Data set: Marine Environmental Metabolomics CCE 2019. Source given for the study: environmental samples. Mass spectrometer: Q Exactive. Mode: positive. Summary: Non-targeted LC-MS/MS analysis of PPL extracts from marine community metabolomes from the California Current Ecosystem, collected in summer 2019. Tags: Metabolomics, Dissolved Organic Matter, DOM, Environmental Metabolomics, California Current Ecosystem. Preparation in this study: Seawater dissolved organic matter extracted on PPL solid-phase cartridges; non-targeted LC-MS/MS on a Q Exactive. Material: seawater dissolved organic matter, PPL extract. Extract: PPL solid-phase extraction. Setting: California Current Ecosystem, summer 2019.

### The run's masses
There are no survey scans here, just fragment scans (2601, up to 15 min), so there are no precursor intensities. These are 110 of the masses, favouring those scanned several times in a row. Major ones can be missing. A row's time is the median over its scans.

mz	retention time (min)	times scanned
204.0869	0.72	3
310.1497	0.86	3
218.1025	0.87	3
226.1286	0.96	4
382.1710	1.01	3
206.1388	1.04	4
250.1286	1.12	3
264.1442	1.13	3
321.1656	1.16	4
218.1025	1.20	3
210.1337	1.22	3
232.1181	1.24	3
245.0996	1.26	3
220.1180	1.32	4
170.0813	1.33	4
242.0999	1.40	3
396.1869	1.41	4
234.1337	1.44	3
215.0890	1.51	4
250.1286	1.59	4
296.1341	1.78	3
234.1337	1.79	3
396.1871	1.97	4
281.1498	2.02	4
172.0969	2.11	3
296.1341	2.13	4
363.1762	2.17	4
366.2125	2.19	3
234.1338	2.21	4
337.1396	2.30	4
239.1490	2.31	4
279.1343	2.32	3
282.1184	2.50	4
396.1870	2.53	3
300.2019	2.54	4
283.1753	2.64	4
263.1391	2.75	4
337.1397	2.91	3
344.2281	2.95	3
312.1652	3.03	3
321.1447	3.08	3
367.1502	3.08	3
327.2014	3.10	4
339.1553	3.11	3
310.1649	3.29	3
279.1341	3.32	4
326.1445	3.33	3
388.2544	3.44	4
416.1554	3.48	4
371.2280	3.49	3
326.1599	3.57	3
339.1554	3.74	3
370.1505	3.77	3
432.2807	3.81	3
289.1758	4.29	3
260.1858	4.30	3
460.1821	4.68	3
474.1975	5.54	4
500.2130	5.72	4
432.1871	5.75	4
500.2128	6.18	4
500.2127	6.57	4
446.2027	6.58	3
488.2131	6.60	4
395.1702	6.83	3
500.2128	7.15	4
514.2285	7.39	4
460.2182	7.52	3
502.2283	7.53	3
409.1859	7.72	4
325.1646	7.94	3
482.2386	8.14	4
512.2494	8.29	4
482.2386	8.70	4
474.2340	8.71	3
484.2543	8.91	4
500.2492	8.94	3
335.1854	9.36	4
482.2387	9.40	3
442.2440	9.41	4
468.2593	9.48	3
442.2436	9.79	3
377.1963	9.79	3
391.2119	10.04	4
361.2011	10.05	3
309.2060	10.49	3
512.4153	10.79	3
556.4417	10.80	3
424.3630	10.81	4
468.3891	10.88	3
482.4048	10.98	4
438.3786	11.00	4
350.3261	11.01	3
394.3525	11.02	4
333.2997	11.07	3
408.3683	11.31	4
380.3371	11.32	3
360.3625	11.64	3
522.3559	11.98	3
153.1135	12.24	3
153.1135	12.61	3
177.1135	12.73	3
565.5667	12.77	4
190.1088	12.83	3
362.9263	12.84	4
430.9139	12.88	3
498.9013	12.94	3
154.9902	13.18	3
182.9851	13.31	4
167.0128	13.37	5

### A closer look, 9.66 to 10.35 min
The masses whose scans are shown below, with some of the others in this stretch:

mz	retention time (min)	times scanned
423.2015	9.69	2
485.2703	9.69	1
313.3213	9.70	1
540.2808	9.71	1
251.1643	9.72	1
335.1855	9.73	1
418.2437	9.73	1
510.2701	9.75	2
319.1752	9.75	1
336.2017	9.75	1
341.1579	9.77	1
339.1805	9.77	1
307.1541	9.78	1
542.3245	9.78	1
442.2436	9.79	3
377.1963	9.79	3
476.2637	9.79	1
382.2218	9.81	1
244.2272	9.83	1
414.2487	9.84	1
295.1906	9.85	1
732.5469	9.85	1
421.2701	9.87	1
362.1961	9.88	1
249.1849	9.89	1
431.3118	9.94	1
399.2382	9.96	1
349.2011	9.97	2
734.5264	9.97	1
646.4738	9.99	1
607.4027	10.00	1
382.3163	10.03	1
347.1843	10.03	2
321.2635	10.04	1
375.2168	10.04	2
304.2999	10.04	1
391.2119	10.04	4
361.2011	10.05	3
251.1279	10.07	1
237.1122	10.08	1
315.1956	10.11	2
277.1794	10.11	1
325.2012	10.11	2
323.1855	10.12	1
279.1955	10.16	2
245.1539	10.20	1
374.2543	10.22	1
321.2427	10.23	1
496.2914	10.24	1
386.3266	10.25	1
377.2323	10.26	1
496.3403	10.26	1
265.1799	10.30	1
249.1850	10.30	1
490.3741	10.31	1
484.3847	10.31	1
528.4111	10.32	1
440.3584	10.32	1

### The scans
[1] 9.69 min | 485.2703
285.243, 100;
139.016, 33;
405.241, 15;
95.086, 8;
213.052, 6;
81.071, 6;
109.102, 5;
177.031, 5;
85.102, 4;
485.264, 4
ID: By mass alone: 109.102 C8H13+, 95.086 C7H11+, 81.071 C6H9+. Formula: undetermined. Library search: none.

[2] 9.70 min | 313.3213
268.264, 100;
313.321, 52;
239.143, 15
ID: Mass differences fit C2H7N to 268.264. [M+H]+ of C19H40N2O; a weak lead is N-[3-(dimethylamino)propyl]tetradecanamide, CCCCCCCCCCCCCC(=O)NCCCN(C)C or something close to it. Estimated probability 0.62. Likely class: Fatty Acyls.

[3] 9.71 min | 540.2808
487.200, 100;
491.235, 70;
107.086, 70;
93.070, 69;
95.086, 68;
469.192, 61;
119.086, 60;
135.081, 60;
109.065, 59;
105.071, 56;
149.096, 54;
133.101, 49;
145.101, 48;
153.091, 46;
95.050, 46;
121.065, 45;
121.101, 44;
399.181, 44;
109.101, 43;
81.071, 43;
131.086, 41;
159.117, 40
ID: Ion C27H42NO10+, likely [M+NH4]+ of C27H38O10; structure open. Estimated probability 0.95.

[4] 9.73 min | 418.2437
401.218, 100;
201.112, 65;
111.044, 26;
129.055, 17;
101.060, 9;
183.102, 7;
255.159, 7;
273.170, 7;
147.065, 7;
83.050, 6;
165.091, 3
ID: Ion formula C20H36NO8+; adduct and structure open. Estimated probability 1.00.

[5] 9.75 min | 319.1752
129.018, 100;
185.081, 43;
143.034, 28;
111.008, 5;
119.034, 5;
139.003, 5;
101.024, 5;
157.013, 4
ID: Ion C15H27O7+, likely [M+H]+ of C15H26O7; structure open. Estimated probability 1.00. Likely class: Carboxylic acids and derivatives.
Possible structures for C15H26O7 [M+H]+ (probability): CCCCOC(=O)CC(O)(CC(=O)OCCCC)C(=O)OC (in silico) 0.12 | CCCCOC(=O)CC(O)(CC(=O)OC)C(=O)OCCCC (in silico) 0.07 | CCCCOC(CC(=O)OC)(CC(=O)OCCC)C(=O)OC 0.03 | none of these 0.78

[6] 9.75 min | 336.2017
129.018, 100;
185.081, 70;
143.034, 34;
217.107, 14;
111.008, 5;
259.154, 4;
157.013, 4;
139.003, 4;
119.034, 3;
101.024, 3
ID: Comes out with scan 5, and the two masses fit one molecule, C15H26O7, as [M+H]+ there and [M+NH4]+ here. So this ion is probably C15H30NO7+.
Possible structures for C15H26O7 [M+NH4]+ (probability): CCCCOC(=O)CC(O)(CC(=O)OCCCC)C(=O)OC (in silico) 0.08 | CCCCOC(=O)CC(O)(CC(=O)OC)C(=O)OCCCC (in silico) 0.04 | none of these 0.88

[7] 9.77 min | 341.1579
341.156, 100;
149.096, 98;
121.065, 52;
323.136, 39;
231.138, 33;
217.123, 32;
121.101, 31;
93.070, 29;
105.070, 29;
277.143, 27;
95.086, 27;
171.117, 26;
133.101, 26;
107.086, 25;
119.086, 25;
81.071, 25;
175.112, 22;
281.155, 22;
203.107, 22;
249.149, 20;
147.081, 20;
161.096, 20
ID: Comes out with scan 5, and together they fit one molecule, C15H26O7, as [M+H]+ there and [M+Na]+ here. The ion is then C15H26NaO7+.

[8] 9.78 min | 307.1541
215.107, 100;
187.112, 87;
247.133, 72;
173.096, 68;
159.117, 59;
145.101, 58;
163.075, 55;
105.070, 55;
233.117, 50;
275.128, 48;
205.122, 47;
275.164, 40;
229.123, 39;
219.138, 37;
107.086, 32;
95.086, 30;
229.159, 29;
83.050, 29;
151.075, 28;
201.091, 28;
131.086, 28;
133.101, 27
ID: Ion formula C17H23O5+; adduct and structure open. Estimated probability 1.00.

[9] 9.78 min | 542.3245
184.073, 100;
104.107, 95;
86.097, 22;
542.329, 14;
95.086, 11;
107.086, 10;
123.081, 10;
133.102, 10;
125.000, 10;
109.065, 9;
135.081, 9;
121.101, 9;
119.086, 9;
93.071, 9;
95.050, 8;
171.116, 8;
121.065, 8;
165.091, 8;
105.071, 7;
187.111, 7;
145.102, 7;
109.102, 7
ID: LPC 20:5, C28H48NO7P, [M+H]+; lysophosphatidylcholine by its class-specific fragments.

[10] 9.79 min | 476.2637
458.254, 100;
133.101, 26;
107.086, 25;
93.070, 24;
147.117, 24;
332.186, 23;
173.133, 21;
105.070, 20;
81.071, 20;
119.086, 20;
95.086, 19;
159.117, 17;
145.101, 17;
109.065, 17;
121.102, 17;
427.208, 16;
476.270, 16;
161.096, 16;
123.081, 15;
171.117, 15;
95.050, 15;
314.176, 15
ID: Ion formula C26H38NO7+; adduct and structure open. Estimated probability 0.94.

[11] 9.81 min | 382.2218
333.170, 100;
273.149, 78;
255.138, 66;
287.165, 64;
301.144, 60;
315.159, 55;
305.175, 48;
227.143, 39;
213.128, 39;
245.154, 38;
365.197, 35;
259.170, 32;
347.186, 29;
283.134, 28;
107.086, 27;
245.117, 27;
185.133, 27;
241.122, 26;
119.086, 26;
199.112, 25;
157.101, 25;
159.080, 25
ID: Ion C20H32NO6+, likely [M+NH4]+ of C20H28O6; structure open. Estimated probability 0.98.

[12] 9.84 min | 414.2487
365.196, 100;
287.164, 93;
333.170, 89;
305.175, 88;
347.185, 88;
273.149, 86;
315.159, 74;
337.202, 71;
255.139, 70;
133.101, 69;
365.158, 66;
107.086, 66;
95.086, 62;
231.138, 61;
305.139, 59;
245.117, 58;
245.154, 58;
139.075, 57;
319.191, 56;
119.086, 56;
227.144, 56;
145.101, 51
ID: Ion C21H36NO7+, likely [M+NH4]+ of C21H32O7; structure open. Estimated probability 0.95.

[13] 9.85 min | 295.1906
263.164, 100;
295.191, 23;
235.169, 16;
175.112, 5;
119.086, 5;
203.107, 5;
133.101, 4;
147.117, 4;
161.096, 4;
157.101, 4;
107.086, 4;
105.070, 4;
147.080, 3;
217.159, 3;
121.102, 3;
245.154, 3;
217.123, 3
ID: Ion formula C17H27O4+; adduct and structure open. Estimated probability 1.00.

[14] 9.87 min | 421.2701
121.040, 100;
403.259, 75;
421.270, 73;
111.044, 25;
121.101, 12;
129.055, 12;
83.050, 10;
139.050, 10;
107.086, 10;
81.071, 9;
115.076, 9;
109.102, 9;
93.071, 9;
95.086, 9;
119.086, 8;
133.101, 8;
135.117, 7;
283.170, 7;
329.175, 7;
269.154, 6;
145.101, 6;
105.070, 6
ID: Level 4: C23H37N2O5+.

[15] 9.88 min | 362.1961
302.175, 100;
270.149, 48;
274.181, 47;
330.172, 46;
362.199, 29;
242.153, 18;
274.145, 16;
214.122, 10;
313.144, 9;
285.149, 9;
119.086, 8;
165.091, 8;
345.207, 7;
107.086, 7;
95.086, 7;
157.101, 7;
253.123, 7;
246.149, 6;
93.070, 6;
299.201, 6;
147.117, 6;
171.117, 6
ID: Ion formula C20H28NO5+; adduct and structure open. Estimated probability 0.97.

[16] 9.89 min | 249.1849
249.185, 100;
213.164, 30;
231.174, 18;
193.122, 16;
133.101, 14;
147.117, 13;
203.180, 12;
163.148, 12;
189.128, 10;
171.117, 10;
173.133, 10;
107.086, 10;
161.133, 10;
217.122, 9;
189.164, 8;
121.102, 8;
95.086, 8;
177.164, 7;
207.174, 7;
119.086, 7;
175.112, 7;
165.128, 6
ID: Ion formula C16H25O2+; adduct and structure open. Estimated probability 1.00.

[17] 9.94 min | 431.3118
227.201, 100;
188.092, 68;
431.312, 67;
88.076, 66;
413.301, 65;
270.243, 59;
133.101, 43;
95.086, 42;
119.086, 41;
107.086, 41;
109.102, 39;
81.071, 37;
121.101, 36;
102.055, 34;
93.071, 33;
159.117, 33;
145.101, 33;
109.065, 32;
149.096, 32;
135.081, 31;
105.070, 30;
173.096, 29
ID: Ion formula probably C22H43N2O6+. Another ion of the same compound would help confirm this. Estimated probability 0.55.

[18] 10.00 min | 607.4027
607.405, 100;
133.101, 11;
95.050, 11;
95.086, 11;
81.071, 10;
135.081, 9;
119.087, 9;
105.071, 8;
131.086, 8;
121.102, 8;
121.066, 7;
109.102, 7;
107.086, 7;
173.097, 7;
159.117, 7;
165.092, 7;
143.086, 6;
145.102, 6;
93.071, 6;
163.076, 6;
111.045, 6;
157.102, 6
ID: Ion C29H60NaO11+, likely [M+Na]+ of C29H60O11; structure open. Another ion of the same compound would help confirm this. Estimated probability 0.90.

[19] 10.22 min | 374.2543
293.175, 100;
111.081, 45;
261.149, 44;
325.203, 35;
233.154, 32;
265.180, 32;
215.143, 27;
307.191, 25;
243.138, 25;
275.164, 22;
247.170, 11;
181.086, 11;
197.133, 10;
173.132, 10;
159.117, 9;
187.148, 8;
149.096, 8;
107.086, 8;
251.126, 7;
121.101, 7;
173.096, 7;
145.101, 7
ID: Ion C19H36NO6+, likely [M+NH4]+ of C19H32O6; structure open. Estimated probability 0.98.

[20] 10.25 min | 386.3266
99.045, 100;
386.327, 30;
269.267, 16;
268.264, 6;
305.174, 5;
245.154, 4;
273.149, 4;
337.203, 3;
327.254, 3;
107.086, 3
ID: Ion formula C22H44NO4+; adduct and structure open. Estimated probability 0.99.
Possible structures for C22H44NO4 [M]+ (probability): (4-carboxy-3-tetradecanoyloxybutyl)-trimethylazanium, CCCCCCCCCCCCCC(=O)OC(CC[N+](C)(C)C)CC(=O)O 0.10 | none of these 0.90

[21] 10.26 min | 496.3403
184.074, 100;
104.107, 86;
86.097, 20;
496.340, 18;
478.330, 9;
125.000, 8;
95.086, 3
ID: LPC 16:0, C24H50NO7P, [M+H]+; lysophosphatidylcholine by its class-specific fragments.

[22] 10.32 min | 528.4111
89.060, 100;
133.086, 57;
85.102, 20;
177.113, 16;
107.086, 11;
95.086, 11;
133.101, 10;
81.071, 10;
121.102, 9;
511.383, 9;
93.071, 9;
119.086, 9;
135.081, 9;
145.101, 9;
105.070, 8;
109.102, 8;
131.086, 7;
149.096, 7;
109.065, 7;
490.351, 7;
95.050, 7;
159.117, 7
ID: Ion C26H58NO9+, likely [M+NH4]+ of C26H54O9; structure open. Estimated probability 0.94. Likely class: Organooxygen compounds.
Possible structures for C26H54O9 [M+NH4]+ (probability): CCCCCCCCCCOCCOCCOCCOCCOCCOCCOCCOCCO 0.46 | CC(C)CCCCCCCOCCOCCOCCOCCOCCOCCOCCOCCO 0.05 | none of these 0.49

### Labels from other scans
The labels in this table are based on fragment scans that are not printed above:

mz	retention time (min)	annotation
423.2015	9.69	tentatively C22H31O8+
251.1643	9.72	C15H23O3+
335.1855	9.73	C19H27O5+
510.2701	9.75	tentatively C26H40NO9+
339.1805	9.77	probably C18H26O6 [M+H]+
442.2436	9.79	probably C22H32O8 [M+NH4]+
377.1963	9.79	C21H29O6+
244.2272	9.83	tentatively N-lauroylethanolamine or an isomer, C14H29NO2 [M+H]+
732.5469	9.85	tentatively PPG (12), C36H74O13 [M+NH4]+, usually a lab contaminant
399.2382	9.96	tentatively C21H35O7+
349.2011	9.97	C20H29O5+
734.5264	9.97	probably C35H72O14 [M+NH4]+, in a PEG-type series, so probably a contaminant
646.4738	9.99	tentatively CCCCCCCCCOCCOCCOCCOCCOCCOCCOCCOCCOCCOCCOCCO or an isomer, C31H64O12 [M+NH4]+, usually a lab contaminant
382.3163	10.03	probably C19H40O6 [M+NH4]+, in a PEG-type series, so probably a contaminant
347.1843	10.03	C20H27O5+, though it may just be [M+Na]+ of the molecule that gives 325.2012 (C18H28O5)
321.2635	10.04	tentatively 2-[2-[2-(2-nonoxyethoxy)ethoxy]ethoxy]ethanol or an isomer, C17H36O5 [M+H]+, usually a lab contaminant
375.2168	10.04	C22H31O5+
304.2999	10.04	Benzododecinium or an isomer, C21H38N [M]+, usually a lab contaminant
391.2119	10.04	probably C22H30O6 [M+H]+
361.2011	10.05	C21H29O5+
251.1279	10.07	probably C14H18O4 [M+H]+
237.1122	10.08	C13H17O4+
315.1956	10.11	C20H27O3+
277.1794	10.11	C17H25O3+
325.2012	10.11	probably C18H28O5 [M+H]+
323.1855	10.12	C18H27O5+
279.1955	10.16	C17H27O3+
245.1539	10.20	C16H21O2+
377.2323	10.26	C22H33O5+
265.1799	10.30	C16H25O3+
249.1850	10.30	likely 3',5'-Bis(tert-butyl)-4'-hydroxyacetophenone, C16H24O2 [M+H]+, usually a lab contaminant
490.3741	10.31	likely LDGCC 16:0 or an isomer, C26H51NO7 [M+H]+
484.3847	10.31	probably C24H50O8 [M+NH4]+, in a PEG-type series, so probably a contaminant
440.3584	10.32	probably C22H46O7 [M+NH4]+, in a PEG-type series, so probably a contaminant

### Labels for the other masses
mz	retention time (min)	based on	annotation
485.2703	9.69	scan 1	not assigned
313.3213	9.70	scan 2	tentatively N-[3-(dimethylamino)propyl]tetradecanamide or an isomer, C19H40N2O [M+H]+, usually a lab contaminant
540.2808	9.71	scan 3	probably C27H38O10 [M+NH4]+
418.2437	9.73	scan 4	C20H36NO8+
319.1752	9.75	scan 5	probably C15H26O7 [M+H]+
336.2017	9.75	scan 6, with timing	probably [M+NH4]+ of the molecule that gives 319.1752 (C15H26O7)
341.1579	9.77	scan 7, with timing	probably [M+Na]+ of the molecule that gives 319.1752 (C15H26O7)
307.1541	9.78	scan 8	C17H23O5+
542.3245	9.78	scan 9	LPC 20:5, C28H48NO7P [M+H]+
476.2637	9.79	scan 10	C26H38NO7+
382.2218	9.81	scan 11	probably C20H28O6 [M+NH4]+
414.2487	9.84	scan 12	probably C21H32O7 [M+NH4]+
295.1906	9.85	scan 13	C17H27O4+
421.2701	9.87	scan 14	C23H37N2O5+
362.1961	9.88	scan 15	C20H28NO5+
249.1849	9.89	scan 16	C16H25O2+
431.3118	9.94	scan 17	tentatively C22H43N2O6+
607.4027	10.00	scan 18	probably C29H60O11 [M+Na]+
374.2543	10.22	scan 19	probably C19H32O6 [M+NH4]+
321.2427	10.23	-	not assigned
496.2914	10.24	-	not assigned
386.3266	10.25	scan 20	C22H44NO4+
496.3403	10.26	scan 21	LPC 16:0, C24H50NO7P [M+H]+
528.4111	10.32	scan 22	probably C26H54O9 [M+NH4]+, in a PEG-type series, so probably a contaminant

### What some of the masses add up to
- At 9.75 min, 3 masses probably come from one molecule, C15H26O7: 319.1752 [M+H]+, 341.1579 [M+Na]+ and 336.2017 [M+NH4]+.